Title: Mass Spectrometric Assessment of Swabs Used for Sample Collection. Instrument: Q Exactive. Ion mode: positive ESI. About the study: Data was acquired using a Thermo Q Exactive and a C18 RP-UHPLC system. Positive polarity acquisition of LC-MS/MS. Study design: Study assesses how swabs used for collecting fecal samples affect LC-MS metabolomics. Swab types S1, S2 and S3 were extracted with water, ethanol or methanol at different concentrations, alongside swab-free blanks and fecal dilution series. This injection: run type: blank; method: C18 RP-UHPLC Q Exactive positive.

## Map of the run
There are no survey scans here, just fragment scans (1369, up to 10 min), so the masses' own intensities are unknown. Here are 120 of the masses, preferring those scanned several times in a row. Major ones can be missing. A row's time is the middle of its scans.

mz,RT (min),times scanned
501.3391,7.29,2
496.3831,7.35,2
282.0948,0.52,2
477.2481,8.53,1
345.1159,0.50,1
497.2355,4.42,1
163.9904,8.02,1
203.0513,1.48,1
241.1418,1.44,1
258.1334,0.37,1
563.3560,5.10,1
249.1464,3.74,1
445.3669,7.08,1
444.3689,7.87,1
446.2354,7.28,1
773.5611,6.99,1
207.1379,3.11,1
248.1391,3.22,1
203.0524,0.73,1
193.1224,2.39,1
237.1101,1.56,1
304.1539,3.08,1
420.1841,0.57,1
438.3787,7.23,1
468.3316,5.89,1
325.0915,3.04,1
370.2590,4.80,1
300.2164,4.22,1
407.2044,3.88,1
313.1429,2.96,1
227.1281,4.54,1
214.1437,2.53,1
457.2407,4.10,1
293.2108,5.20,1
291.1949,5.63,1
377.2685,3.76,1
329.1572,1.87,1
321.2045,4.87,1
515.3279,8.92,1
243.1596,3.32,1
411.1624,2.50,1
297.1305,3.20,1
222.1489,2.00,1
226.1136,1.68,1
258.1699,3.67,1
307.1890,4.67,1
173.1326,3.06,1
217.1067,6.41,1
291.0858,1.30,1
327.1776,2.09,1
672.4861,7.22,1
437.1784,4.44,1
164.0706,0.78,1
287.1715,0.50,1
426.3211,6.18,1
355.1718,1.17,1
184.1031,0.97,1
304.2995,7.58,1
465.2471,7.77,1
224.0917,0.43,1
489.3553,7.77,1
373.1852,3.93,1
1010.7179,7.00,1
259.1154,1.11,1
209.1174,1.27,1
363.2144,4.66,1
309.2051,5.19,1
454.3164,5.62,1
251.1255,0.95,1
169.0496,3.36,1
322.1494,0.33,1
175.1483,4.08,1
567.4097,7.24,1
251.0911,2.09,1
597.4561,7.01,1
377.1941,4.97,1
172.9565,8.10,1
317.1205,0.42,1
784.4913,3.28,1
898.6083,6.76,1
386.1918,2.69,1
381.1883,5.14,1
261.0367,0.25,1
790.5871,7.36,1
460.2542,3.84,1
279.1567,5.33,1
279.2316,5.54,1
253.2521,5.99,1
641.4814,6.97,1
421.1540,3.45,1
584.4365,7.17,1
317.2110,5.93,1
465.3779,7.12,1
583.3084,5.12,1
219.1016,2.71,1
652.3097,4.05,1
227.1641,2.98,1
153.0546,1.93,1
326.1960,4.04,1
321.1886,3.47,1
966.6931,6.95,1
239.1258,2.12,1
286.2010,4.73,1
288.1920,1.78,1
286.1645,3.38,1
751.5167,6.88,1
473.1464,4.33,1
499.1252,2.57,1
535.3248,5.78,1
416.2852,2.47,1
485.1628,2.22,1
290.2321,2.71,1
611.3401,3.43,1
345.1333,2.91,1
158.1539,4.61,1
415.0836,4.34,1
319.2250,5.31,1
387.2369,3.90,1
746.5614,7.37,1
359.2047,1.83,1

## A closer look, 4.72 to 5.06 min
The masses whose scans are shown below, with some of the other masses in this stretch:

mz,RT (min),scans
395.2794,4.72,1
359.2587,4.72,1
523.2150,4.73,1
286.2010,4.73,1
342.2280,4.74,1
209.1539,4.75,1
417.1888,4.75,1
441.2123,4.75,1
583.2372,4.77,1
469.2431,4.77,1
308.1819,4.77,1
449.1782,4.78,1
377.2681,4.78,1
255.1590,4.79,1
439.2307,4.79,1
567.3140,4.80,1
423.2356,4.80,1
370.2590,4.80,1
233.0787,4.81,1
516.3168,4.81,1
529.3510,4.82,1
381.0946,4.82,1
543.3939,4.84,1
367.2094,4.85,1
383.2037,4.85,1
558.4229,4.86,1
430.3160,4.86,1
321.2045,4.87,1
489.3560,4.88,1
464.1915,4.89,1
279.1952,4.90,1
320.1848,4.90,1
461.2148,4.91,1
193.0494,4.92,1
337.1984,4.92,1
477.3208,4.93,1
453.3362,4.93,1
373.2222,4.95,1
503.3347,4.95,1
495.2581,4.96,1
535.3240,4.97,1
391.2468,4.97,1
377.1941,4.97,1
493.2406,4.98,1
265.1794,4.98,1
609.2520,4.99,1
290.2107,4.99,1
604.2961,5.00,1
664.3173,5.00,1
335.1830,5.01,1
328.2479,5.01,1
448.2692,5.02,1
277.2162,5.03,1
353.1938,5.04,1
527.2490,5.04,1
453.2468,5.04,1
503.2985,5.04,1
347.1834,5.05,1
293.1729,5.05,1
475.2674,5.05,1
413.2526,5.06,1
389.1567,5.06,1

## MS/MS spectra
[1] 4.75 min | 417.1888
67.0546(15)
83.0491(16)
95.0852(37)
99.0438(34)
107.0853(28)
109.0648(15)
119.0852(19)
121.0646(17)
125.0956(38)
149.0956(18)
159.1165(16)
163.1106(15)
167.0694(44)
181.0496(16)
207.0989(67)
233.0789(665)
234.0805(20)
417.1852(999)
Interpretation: Fragments with one fitting formula: 99.0438 C5H7O2+, 95.0852 C7H11+.

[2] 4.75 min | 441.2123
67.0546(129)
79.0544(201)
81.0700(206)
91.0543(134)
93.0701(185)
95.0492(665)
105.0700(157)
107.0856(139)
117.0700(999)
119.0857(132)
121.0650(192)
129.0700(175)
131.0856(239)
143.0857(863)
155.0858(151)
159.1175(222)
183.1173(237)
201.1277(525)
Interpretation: C22H33O9+; most likely C22H32O9 as [M+H]+. No structure assigned.

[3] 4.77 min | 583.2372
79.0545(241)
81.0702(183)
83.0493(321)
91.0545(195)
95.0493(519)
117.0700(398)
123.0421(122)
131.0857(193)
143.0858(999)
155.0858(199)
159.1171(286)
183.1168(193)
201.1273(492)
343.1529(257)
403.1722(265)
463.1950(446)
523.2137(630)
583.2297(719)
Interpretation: Tentative formulas, best first: C26H40NaO13+, score 0.12. Fragments with one fitting formula: 159.1171 C12H15+, 143.0858 C11H11+, 117.0700 C9H9+, 95.0493 C6H7O+, 83.0493 C5H7O+.

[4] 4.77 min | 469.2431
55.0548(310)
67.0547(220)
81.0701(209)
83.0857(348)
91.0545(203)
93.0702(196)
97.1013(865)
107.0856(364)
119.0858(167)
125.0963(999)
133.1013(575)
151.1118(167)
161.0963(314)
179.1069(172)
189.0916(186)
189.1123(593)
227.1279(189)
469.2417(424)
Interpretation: Best ion formula, uncertain: C24H37O9+.

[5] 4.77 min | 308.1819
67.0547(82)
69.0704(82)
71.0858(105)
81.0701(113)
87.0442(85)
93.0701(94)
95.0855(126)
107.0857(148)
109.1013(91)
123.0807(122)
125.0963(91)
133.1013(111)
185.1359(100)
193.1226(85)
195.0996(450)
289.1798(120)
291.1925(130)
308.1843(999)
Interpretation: Best ion formula, uncertain: C15H27NNaO4+. This ion alone may not settle the call.

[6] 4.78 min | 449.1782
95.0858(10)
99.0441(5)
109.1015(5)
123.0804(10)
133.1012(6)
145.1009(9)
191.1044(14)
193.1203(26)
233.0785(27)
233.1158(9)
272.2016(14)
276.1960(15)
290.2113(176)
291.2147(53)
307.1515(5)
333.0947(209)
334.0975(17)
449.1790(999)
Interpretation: Best ion formula, uncertain: C21H30NaO9+. This scan alone may not settle the call.

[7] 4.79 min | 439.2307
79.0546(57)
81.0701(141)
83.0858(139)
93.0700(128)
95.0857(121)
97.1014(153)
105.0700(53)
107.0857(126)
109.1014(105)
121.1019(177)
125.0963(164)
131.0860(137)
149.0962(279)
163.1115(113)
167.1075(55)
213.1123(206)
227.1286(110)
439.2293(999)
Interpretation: Best ion formula, uncertain: C21H36NaO8+. This ion alone may not settle the call.

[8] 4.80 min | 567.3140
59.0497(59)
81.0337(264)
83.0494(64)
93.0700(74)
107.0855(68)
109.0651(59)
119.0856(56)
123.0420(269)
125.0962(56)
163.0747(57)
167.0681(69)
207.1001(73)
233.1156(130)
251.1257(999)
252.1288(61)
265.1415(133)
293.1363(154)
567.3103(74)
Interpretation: Best ion formula, uncertain: C28H48NaO10+.

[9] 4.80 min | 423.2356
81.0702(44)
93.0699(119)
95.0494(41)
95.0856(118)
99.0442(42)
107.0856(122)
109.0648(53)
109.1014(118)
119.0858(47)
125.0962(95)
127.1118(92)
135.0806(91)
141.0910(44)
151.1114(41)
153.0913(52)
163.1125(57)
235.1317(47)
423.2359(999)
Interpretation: C21H36NaO7+; most likely C21H36O7 as [M+Na]+. No structure assigned. This scan alone may not settle the call.

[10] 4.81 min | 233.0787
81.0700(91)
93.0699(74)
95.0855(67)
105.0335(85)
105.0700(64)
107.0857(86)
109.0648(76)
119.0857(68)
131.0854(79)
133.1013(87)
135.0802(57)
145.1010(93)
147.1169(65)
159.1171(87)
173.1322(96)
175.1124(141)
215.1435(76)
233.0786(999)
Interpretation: Best ion formula, uncertain: C11H14NaO4+.

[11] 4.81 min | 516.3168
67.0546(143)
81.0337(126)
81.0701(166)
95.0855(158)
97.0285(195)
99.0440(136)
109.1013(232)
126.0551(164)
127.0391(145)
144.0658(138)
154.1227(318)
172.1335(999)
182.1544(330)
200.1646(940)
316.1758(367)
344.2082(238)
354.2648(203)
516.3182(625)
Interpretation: Tentative formulas, best first: C26H46NO9+, score 0.77. Losses from the precursor: C6H10O5 to 354.2648. Fragments with one fitting formula: 172.1335 C9H18NO2+, 154.1227 C9H16NO+, 109.1013 C8H13+, 97.0285 C5H5O2+, 81.0701 C6H9+.

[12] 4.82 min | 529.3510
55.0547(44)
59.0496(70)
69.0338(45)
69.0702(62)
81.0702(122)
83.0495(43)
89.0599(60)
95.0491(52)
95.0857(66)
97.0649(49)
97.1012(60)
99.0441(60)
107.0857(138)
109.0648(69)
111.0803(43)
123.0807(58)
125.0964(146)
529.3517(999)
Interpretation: Tentative formulas, best first: C32H49O6+, score 0.64. Fragments with one fitting formula: 125.0964 C8H13O+, 109.0648 C7H9O+, 107.0857 C8H11+, 81.0702 C6H9+, 59.0496 C3H7O+.

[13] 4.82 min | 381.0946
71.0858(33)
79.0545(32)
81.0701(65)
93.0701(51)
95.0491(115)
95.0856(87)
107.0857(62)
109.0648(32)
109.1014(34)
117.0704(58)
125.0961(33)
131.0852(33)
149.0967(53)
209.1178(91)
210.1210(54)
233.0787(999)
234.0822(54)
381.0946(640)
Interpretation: Tentative formulas, best first: C19H18NaO7+, score 0.28. Fragments with one fitting formula: 117.0704 C9H9+, 107.0857 C8H11+, 95.0856 C7H11+, 95.0491 C6H7O+, 81.0701 C6H9+.

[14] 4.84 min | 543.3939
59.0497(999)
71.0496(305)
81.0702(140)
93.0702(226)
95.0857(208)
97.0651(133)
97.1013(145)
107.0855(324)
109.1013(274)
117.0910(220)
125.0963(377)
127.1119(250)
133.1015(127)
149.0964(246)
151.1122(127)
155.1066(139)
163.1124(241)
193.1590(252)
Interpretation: Tentative formulas, best first: C36H51N2O2+, score 0.66. Fragments with one fitting formula: 125.0963 C8H13O+, 109.1013 C8H13+, 107.0855 C8H11+, 71.0496 C4H7O+, 59.0497 C3H7O+.

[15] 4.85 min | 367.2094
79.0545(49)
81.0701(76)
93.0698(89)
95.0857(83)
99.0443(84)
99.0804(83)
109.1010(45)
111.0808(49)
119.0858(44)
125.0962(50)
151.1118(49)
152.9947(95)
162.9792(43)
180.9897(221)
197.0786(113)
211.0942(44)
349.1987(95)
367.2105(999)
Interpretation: Tentative formulas, best first: C18H32NaO6+, score 0.41. Losses from the precursor: H2O to 349.1987. Fragments with one fitting formula: 99.0804 C6H11O+, 99.0443 C5H7O2+, 95.0857 C7H11+, 93.0698 C7H9+, 81.0701 C6H9+.

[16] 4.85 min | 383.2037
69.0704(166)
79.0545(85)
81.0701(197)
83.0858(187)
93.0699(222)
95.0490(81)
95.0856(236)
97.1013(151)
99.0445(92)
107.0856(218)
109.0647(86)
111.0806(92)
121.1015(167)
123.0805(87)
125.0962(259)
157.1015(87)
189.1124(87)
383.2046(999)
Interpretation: Best ion formula, uncertain: C18H32NaO7+. This ion alone may not settle the call.

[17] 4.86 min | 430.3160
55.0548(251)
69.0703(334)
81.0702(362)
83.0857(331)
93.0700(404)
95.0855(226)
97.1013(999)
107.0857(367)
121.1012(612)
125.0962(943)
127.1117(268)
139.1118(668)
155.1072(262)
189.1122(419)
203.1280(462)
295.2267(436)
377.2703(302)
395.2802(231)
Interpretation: C23H44NO6+; most likely C23H40O6 as [M+NH4]+. No structure assigned.

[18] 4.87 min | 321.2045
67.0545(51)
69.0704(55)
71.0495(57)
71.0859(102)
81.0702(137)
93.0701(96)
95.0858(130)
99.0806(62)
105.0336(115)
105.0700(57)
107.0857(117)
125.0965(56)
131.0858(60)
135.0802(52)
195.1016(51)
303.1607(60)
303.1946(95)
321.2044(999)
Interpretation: Level 4: C19H29O4+.

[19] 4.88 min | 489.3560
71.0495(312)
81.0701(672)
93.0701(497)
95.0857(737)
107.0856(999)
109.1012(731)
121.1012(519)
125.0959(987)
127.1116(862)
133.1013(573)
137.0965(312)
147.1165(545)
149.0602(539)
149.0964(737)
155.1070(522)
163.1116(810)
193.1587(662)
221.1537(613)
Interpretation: Composition C30H49O5+; not identified further. Likely class: Prenol lipids.

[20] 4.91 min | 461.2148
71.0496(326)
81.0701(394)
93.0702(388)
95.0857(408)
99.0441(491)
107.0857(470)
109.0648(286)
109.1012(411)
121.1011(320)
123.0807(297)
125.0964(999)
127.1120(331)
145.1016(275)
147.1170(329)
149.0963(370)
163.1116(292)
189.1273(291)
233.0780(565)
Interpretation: Fragments with one fitting formula: 125.0964 C8H13O+, 109.1012 C8H13+, 107.0857 C8H11+, 99.0441 C5H7O2+, 95.0857 C7H11+.

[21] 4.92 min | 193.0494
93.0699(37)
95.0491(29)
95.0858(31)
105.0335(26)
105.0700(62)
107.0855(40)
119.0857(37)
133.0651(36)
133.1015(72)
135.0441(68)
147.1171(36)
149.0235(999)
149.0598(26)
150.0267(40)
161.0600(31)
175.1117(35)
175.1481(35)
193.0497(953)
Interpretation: Composition C10H9O4+; not identified further.
Structure candidates, most likely first:
- 4-[(2-hydroxyethoxy)carbonyl]benzoic acid, O=C(O)c1ccc(C(=O)OCCO)cc1 as [M+H-H2O]+ 14%
- 3,4-dihydro-2,5-benzodioxocine-1,6-dione, O=C1OCCOC(=O)c2ccccc21 as [M+H]+ 9%
- 3,6-dioxabicyclo[6.3.1]dodeca-1(12),8,10-triene-2,7-dione, O=C1OCCOC(=O)c2cccc1c2 as [M+H]+ 7%
- 3,6-dioxabicyclo[6.2.2]dodeca-1(10),8,11-triene-2,7-dione, O=C1OCCOC(=O)c2ccc1cc2 as [M+H]+ 5%
- none of these 65%

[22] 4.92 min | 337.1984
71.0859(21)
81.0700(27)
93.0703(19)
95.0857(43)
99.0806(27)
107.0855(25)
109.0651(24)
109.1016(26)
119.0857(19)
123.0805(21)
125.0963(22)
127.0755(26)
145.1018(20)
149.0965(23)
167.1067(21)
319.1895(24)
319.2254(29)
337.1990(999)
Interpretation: Best ion formula, uncertain: C17H30NaO5+. This ion alone may not settle the call.

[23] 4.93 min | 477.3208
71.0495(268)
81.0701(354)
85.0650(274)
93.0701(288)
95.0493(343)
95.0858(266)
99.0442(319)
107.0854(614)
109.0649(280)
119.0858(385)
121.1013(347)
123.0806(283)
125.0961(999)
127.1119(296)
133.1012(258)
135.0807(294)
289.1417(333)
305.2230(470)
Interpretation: Composition C28H45O6+; not identified further.

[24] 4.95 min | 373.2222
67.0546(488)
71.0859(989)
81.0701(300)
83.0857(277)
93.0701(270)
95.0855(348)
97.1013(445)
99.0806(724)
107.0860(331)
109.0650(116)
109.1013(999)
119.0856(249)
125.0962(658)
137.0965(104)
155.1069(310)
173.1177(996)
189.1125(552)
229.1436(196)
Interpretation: Composition C19H33O7+; not identified further. This ion alone may not settle the call.

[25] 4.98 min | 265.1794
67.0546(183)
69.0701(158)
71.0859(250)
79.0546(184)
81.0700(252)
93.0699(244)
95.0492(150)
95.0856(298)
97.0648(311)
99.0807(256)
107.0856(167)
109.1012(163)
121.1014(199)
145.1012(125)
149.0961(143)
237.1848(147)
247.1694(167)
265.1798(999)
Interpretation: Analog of FA 18:3;O; mass difference -30.0470, -C2H6. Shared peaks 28, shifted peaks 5. Formula C16H24O3, [M+H]+. The link is tentative.

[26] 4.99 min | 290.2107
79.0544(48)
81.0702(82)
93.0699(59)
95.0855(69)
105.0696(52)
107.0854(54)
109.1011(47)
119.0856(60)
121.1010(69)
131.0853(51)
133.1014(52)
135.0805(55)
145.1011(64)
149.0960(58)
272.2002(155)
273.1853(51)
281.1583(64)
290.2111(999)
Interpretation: Composition C18H28NO2+; not identified further.

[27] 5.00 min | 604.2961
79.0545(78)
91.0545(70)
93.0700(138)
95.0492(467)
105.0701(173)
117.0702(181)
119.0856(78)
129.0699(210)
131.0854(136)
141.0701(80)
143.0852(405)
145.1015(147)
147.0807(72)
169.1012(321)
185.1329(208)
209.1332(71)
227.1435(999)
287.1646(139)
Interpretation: C28H46NO13+; most likely C28H42O13 as [M+NH4]+. No structure assigned.

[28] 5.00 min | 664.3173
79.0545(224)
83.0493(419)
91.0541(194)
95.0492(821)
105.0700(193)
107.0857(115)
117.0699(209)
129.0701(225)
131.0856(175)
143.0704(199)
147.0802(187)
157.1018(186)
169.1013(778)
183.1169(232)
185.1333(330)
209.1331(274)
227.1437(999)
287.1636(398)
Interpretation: C30H50NO15+; most likely C30H46O15 as [M+NH4]+. No structure assigned.

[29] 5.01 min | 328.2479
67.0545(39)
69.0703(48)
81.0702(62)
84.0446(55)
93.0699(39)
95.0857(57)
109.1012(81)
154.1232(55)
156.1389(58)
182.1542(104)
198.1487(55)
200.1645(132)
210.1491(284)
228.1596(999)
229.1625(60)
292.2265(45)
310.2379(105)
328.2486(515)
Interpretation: Composition C18H34NO4+; not identified further.

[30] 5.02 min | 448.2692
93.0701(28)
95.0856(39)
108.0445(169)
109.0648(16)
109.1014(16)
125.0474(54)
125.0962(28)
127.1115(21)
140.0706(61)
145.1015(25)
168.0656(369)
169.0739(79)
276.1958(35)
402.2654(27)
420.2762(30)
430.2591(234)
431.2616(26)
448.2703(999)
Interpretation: C25H38NO6+ fits the precursor's mass; [M+H]+ of C25H37NO6. Structure not assigned.

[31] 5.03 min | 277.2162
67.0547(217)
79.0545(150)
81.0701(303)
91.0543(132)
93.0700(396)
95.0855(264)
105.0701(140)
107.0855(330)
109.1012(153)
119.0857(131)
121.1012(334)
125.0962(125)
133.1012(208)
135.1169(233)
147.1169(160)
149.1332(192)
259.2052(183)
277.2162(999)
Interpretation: Composition C18H29O2+; not identified further.

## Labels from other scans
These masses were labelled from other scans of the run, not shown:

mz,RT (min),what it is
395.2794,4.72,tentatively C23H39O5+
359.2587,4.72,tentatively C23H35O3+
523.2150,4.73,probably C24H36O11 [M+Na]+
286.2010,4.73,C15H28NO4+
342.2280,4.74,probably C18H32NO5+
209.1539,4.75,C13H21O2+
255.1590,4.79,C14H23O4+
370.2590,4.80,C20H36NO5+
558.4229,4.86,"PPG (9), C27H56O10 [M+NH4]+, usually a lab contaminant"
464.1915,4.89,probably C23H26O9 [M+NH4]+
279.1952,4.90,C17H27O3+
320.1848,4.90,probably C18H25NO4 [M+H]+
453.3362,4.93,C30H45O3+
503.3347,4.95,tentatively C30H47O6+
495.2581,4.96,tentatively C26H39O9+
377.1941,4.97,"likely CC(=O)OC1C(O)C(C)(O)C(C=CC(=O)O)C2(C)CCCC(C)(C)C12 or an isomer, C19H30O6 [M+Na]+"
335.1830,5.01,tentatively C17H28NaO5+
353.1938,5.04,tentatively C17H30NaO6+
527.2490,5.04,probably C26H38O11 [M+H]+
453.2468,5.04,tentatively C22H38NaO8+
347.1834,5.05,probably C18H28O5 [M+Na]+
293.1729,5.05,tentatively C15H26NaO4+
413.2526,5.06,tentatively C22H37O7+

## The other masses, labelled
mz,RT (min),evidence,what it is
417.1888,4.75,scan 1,not assigned
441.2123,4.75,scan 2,probably C22H32O9 [M+H]+
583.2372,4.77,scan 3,not assigned
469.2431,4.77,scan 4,tentatively C24H37O9+
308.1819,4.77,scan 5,tentatively C15H27NNaO4+
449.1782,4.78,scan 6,tentatively C21H30NaO9+
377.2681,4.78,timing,probably [M+H-2H2O]+ of the molecule that gives 430.3160 (C23H40O6)
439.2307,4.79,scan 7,tentatively C21H36NaO8+
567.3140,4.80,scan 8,tentatively C28H48NaO10+
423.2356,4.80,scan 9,probably C21H36O7 [M+Na]+
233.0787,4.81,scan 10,tentatively C11H14NaO4+
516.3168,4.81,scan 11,not assigned
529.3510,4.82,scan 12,not assigned
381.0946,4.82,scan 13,not assigned
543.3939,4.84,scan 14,not assigned
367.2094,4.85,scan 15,not assigned
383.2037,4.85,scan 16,tentatively C18H32NaO7+
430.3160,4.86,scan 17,probably C23H40O6 [M+NH4]+
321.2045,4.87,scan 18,C19H29O4+
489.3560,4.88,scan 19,C30H49O5+
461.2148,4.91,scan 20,not assigned
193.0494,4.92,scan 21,C10H9O4+
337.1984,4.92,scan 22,tentatively C17H30NaO5+
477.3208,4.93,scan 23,C28H45O6+
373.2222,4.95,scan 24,probably C19H33O7+
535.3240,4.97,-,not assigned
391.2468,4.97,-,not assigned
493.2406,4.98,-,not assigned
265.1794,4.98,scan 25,probably C16H24O3 [M+H]+
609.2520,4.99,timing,probably [M+Na]+ of the molecule that gives 604.2961 (C28H42O13)
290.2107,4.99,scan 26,C18H28NO2+
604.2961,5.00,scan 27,probably C28H42O13 [M+NH4]+
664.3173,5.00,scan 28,probably C30H46O15 [M+NH4]+
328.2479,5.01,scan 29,C18H34NO4+
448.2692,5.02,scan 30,probably C25H37NO6 [M+H]+
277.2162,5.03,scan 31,C18H29O2+
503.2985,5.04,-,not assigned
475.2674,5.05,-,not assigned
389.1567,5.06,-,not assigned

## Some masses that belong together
- At 4.86 min, 2 masses probably come from one molecule, C23H40O6: 430.3160 [M+NH4]+ and 377.2681 [M+H-2H2O]+.
- At 5.00 min, 2 masses probably come from one molecule, C28H42O13: 604.2961 [M+NH4]+ and 609.2520 [M+Na]+.